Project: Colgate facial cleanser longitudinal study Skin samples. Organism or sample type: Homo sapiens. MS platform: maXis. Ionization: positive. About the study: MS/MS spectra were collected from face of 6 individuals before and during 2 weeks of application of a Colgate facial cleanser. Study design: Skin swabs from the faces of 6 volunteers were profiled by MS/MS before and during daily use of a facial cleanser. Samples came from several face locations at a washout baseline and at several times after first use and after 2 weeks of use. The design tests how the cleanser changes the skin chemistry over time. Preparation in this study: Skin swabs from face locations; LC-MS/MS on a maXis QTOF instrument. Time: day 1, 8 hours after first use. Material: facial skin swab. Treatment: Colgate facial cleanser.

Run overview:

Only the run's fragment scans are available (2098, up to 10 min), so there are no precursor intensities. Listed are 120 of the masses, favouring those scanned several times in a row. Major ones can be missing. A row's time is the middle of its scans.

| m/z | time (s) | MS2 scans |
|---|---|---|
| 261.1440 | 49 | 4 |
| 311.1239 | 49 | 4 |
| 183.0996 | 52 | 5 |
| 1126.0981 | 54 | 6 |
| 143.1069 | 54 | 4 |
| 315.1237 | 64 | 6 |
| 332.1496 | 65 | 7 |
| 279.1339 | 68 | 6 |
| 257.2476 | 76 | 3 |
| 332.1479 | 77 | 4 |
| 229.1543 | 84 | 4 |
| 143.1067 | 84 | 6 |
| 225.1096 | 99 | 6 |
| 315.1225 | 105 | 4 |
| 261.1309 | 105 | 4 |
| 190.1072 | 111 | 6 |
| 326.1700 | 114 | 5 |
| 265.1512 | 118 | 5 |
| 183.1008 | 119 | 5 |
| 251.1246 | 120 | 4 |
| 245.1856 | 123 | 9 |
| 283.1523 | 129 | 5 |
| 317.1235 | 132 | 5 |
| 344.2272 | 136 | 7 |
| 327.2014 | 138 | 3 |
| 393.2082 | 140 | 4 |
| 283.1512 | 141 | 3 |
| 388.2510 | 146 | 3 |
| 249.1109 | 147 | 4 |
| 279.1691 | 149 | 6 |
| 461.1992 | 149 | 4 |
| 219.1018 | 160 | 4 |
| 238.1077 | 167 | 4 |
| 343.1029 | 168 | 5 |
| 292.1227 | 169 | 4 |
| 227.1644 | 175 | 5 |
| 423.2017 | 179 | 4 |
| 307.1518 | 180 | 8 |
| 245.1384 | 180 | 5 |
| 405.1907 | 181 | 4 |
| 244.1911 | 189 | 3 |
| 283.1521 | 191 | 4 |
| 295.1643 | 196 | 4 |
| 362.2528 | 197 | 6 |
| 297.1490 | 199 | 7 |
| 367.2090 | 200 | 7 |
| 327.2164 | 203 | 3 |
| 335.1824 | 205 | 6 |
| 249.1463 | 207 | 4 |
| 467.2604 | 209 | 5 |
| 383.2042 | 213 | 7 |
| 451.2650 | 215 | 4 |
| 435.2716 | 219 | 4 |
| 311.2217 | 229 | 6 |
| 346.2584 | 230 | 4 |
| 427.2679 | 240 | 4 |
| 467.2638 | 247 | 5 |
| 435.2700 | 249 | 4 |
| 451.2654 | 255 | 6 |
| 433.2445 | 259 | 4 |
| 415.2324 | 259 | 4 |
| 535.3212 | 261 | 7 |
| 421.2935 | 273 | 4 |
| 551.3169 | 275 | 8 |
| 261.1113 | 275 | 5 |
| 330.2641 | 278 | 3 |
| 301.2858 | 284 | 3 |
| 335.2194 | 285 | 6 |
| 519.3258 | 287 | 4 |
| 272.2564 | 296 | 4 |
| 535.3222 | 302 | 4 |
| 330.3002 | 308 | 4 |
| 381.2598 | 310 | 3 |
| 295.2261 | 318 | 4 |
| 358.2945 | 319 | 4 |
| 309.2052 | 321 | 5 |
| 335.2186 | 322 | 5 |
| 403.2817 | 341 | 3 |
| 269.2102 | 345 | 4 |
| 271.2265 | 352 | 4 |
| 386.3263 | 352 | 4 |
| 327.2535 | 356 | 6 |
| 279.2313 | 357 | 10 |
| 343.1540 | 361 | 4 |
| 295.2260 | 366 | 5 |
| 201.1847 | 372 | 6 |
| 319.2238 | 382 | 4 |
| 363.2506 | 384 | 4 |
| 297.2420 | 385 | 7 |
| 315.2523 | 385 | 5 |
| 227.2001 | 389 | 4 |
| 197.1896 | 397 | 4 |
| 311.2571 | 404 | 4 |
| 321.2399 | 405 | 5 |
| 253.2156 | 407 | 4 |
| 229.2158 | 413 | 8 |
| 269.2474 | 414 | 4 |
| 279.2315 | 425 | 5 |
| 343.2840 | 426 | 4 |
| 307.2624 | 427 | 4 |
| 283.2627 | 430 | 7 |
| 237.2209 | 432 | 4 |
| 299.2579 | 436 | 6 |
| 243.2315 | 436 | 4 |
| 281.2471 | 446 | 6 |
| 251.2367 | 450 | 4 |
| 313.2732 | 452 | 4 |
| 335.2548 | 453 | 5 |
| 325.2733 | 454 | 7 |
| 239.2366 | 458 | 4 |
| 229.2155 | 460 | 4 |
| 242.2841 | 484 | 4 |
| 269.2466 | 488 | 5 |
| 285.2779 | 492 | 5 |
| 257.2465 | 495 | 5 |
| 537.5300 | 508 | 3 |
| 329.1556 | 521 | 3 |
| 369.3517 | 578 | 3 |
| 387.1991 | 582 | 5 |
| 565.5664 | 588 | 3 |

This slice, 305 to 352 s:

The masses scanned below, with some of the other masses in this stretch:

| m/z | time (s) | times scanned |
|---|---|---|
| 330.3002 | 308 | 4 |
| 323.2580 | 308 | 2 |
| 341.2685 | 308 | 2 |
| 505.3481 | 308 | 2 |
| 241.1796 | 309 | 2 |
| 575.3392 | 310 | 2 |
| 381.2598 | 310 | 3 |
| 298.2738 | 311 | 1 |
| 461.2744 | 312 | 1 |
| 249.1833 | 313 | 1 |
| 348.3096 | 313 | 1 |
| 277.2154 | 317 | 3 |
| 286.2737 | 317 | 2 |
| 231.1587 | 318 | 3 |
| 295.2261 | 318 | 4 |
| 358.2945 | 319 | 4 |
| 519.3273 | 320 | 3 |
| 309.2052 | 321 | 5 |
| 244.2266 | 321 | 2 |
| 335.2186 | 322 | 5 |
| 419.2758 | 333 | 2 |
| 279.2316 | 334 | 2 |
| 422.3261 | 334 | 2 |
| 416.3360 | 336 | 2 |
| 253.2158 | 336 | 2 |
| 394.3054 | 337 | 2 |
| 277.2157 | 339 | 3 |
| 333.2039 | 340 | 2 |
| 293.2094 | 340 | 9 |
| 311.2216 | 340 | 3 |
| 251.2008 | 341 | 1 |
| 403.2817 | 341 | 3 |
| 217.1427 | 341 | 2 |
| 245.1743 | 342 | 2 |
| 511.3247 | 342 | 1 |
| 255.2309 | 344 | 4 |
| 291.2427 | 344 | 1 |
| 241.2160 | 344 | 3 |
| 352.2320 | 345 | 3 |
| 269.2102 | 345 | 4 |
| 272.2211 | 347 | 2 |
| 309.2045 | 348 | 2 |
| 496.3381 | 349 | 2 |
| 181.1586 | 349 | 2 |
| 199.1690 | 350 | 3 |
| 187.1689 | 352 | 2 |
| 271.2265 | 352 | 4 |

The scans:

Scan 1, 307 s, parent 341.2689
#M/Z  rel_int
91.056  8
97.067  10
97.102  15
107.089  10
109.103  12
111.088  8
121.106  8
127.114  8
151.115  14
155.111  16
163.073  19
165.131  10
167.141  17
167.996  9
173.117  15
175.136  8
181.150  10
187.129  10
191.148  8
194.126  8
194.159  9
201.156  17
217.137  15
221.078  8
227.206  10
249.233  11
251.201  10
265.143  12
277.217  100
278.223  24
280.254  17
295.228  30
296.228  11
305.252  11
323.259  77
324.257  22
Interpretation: Ion formula C20H37O4+; adduct and structure open. Confidence 0.94.
Annotated peaks:
- 323.259: C20H35O3+ loss of H2O
- 295.228: C18H31O3+ loss of C2H6O
- 277.217: C18H29O2+
- 251.201: C16H27O2+ loss of C4H10O2
- 173.117: C9H17O3+
- 97.102: C7H13+

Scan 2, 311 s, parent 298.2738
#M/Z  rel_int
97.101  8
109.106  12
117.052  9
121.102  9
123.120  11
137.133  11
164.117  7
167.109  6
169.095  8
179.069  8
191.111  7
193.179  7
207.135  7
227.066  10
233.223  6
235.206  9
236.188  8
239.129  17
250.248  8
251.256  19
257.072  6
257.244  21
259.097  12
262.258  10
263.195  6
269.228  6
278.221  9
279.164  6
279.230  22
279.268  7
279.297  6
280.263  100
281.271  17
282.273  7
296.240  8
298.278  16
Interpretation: Ion formula C18H36NO2+; adduct and structure open. Confidence 0.98.
Annotated peaks:
- 298.278: C18H36NO2+ precursor
- 280.263: C18H34NO+ loss of H2O
- 235.206: C16H27O+
- 137.133: C10H17+
- 121.102: C9H13+
- 97.101: C7H13+

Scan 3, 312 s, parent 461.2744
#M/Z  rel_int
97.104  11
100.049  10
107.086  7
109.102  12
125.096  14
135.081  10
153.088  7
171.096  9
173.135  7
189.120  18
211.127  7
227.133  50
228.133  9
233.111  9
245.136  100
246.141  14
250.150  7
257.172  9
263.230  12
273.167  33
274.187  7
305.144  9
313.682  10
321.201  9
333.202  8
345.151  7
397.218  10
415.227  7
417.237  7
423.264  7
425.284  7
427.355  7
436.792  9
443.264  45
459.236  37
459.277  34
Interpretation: Ion formula C23H41O9+; adduct and structure open. This scan alone may not settle the call. Much of the strong signal is not assigned to this ion.

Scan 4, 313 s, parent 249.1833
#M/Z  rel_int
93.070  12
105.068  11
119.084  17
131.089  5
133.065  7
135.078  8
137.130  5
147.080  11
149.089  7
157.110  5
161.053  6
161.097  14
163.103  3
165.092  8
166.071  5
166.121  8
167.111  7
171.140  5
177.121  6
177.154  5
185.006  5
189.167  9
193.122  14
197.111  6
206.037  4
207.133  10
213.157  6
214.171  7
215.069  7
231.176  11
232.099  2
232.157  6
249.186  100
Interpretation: Tentative composition C16H25O2+.

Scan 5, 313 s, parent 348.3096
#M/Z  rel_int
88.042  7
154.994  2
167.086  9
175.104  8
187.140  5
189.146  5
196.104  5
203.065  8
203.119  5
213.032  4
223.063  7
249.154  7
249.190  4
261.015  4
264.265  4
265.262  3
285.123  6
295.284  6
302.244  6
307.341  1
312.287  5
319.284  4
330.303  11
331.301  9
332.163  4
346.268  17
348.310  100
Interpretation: Tentative composition C19H42NO4+. This scan alone may not settle the call.

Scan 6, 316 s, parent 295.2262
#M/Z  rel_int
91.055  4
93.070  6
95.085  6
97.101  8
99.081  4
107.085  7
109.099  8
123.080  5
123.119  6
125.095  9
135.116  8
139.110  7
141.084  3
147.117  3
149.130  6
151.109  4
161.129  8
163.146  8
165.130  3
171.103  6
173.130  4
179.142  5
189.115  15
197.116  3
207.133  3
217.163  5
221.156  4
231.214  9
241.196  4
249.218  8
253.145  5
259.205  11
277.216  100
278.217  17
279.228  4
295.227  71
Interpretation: Ion formula C18H31O3+; adduct and structure open. Confidence 1.00.
Annotated peaks:
- 295.227: C18H31O3+ precursor
- 277.216: C18H29O2+ loss of H2O
- 259.205: C18H27O+ loss of 2 H2O
- 179.142: C12H19O+
- 171.103: C9H15O3+
- 135.116: C10H15+
- 125.095: C8H13O+
- 123.080: C8H11O+
- 107.085: C8H11+
- 97.101: C7H13+
- 95.085: C7H11+
- 93.070: C7H9+
- 91.055: C7H7+

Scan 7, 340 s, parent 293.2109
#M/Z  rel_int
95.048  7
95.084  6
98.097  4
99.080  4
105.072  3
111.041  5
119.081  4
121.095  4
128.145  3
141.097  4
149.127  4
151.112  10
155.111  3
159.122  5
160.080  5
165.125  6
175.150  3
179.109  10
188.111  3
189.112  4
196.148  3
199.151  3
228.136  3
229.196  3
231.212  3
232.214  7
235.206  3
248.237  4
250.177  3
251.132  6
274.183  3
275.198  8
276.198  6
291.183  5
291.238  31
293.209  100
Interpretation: Tentative composition C18H29O3+.

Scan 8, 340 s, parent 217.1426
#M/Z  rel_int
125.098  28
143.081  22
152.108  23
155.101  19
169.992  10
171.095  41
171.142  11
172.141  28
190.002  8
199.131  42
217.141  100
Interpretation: No confident formula. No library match.

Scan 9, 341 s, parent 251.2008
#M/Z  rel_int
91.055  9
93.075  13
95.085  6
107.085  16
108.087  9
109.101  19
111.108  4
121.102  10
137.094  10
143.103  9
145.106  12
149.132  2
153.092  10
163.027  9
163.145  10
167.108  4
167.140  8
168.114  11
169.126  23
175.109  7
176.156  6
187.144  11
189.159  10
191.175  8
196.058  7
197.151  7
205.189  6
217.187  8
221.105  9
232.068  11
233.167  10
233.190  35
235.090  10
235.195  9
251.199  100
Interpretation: Tentative composition C16H27O2+.

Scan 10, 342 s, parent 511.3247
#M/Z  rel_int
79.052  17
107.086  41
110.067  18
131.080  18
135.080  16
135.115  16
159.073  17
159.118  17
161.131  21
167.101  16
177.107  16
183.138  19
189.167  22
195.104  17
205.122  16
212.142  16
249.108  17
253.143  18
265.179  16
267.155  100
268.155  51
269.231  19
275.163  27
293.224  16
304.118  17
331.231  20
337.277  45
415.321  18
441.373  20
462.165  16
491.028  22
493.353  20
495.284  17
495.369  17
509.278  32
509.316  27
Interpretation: Ion formula C26H48NaO8+; adduct and structure open. Another ion of the same compound would help confirm this.

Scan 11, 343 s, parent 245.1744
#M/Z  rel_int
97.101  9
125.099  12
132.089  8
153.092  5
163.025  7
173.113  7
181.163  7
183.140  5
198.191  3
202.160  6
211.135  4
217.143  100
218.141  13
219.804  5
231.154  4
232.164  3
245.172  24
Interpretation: Ion C13H25O4+, likely [M+H]+ of C13H24O4; structure open. This scan alone may not settle the call. Confidence 0.90.
Candidates for C13H24O4 [M+H]+, with the chance of each:
- Diethyl azelate, CCOC(=O)CCCCCCCC(=O)OCC 11%
- diethyl 2-hexylpropanedioate, CCCCCCC(C(=O)OCC)C(=O)OCC 5%
- other 84%
Annotated peaks:
- 245.172: C13H25O4+ precursor
- 217.143: C11H21O4+ loss of C2H4
- 97.101: C7H13+

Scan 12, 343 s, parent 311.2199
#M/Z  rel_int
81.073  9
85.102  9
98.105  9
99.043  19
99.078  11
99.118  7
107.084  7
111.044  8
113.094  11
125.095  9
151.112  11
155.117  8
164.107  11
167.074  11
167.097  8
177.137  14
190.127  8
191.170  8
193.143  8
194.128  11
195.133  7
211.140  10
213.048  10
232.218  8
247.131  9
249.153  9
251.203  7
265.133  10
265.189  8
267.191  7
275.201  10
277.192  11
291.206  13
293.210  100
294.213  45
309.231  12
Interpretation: Tentative composition C18H31O4+. Much of the strong signal is not assigned to this ion.

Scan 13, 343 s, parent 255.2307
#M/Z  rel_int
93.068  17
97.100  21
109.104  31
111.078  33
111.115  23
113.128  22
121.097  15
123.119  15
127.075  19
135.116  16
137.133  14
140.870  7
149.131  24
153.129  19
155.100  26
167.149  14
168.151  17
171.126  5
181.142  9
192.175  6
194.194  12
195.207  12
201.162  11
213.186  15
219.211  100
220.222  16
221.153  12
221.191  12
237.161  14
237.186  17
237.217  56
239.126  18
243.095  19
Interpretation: Mass differences fit 2 H2O to 219.211. Small ions: 137.133 C10H17+. No confident formula. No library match.

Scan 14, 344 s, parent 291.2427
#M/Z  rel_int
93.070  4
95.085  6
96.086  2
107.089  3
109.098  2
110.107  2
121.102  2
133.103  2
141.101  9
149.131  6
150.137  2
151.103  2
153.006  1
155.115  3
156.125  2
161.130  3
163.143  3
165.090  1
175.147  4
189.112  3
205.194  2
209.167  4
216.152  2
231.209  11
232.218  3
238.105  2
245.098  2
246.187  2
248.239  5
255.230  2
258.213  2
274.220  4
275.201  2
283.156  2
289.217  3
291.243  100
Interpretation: Tentative composition C18H31N2O+.

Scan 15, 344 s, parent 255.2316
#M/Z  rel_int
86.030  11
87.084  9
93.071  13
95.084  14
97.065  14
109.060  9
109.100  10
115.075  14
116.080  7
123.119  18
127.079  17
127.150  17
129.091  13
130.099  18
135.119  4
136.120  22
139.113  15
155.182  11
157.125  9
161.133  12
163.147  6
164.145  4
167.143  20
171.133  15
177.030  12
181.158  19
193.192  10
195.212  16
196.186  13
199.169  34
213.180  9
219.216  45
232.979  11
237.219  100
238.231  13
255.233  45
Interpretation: Ion C16H31O2+, likely [M+H]+ of C16H30O2; structure open.

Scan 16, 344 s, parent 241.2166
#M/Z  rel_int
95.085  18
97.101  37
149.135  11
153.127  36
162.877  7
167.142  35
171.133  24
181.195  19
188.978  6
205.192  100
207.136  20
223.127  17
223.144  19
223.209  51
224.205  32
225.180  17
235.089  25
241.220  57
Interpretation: Small ions: 97.101 C7H13+, 95.085 C7H11+. No confident formula. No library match.

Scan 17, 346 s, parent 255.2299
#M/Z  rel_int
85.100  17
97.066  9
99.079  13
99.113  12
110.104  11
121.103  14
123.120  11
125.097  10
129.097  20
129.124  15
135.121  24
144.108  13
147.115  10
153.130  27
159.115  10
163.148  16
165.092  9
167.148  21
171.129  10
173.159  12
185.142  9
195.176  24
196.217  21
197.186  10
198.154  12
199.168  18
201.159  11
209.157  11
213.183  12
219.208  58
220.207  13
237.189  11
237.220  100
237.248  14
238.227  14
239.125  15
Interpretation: Mass differences fit H2O to 237.220, 2 H2O to 219.208, C3H6 to 213.183, C4H8 to 199.168. Small ions: 85.100 C6H13+. No confident formula. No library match.

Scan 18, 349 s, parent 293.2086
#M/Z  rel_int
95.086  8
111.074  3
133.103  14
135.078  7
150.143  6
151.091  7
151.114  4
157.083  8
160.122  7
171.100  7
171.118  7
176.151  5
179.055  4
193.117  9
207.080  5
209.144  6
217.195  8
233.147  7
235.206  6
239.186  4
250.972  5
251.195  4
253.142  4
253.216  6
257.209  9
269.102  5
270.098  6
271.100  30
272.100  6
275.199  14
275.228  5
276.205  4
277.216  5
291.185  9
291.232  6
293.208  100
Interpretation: Mass differences fit H2O to 275.199. Small ions: 95.086 C7H11+. No confident formula. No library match.

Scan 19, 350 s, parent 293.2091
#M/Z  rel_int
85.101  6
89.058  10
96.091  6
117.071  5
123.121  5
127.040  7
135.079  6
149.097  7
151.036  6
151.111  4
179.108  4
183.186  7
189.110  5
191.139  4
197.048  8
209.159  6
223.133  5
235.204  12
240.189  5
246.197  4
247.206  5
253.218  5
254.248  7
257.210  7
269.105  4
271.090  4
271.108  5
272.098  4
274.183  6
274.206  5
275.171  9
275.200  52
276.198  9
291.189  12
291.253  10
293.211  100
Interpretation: Ion formula C18H29O3+; adduct and structure open. This scan alone may not settle the call.

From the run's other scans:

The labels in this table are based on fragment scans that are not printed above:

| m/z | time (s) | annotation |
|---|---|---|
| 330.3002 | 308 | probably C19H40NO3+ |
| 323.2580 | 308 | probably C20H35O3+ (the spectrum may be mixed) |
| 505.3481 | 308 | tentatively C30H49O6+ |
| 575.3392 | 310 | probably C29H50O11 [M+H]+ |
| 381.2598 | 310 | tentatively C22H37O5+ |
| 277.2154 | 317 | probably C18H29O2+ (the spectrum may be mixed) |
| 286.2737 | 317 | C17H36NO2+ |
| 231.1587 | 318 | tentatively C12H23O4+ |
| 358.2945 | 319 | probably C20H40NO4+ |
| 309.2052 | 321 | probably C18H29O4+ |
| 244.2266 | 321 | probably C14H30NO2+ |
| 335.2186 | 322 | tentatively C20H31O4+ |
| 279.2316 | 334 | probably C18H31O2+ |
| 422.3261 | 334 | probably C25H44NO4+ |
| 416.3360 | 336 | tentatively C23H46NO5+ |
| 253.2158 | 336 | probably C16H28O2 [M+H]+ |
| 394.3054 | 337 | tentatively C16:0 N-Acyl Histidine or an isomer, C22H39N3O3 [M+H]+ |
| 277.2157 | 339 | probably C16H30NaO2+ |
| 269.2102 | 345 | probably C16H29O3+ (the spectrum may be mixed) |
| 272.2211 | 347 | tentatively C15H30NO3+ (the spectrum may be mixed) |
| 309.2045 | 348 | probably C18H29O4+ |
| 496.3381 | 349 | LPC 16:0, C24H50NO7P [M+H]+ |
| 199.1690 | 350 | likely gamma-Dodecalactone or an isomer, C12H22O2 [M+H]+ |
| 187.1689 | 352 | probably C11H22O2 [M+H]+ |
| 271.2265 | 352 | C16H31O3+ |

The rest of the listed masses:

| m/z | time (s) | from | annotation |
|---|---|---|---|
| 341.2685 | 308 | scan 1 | C20H37O4+ |
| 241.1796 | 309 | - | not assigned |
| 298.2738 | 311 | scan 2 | C18H36NO2+ |
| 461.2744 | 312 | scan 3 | probably C23H41O9+ (the spectrum may be mixed) |
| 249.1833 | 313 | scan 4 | tentatively C16H25O2+ |
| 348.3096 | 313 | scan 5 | tentatively C19H42NO4+ |
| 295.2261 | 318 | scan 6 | C18H31O3+ |
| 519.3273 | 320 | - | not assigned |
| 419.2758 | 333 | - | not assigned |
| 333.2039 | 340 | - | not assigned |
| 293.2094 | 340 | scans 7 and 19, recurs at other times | tentatively C18H29O3+ (perhaps background, or a peak's tail) |
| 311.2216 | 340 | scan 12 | tentatively C18H31O4+ (the spectrum may be mixed) |
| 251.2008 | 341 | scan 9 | tentatively C16H27O2+ |
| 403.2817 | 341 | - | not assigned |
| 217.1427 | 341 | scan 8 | not assigned |
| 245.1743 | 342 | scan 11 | probably C13H24O4 [M+H]+ |
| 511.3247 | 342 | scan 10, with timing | probably [2M+Na]+ of the molecule that gives 245.1743 (C13H24O4) |
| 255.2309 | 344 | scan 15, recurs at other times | probably C16H30O2 [M+H]+ (perhaps background, or a peak's tail) |
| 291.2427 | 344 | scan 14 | tentatively C18H31N2O+ |
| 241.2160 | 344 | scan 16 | not assigned |
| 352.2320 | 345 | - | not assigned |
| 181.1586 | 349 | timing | probably [M+H-H2O]+ of the molecule that gives 199.1690 (likely gamma-Dodecalactone or an isomer) |

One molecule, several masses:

- At 342 s, 2 masses probably come from one molecule, C13H24O4: 245.1743 [M+H]+ and 511.3247 [2M+Na]+.
- At 350 s, 2 masses probably come from one molecule, likely gamma-Dodecalactone or an isomer (C12H22O2): 199.1690 [M+H]+ and 181.1586 [M+H-H2O]+.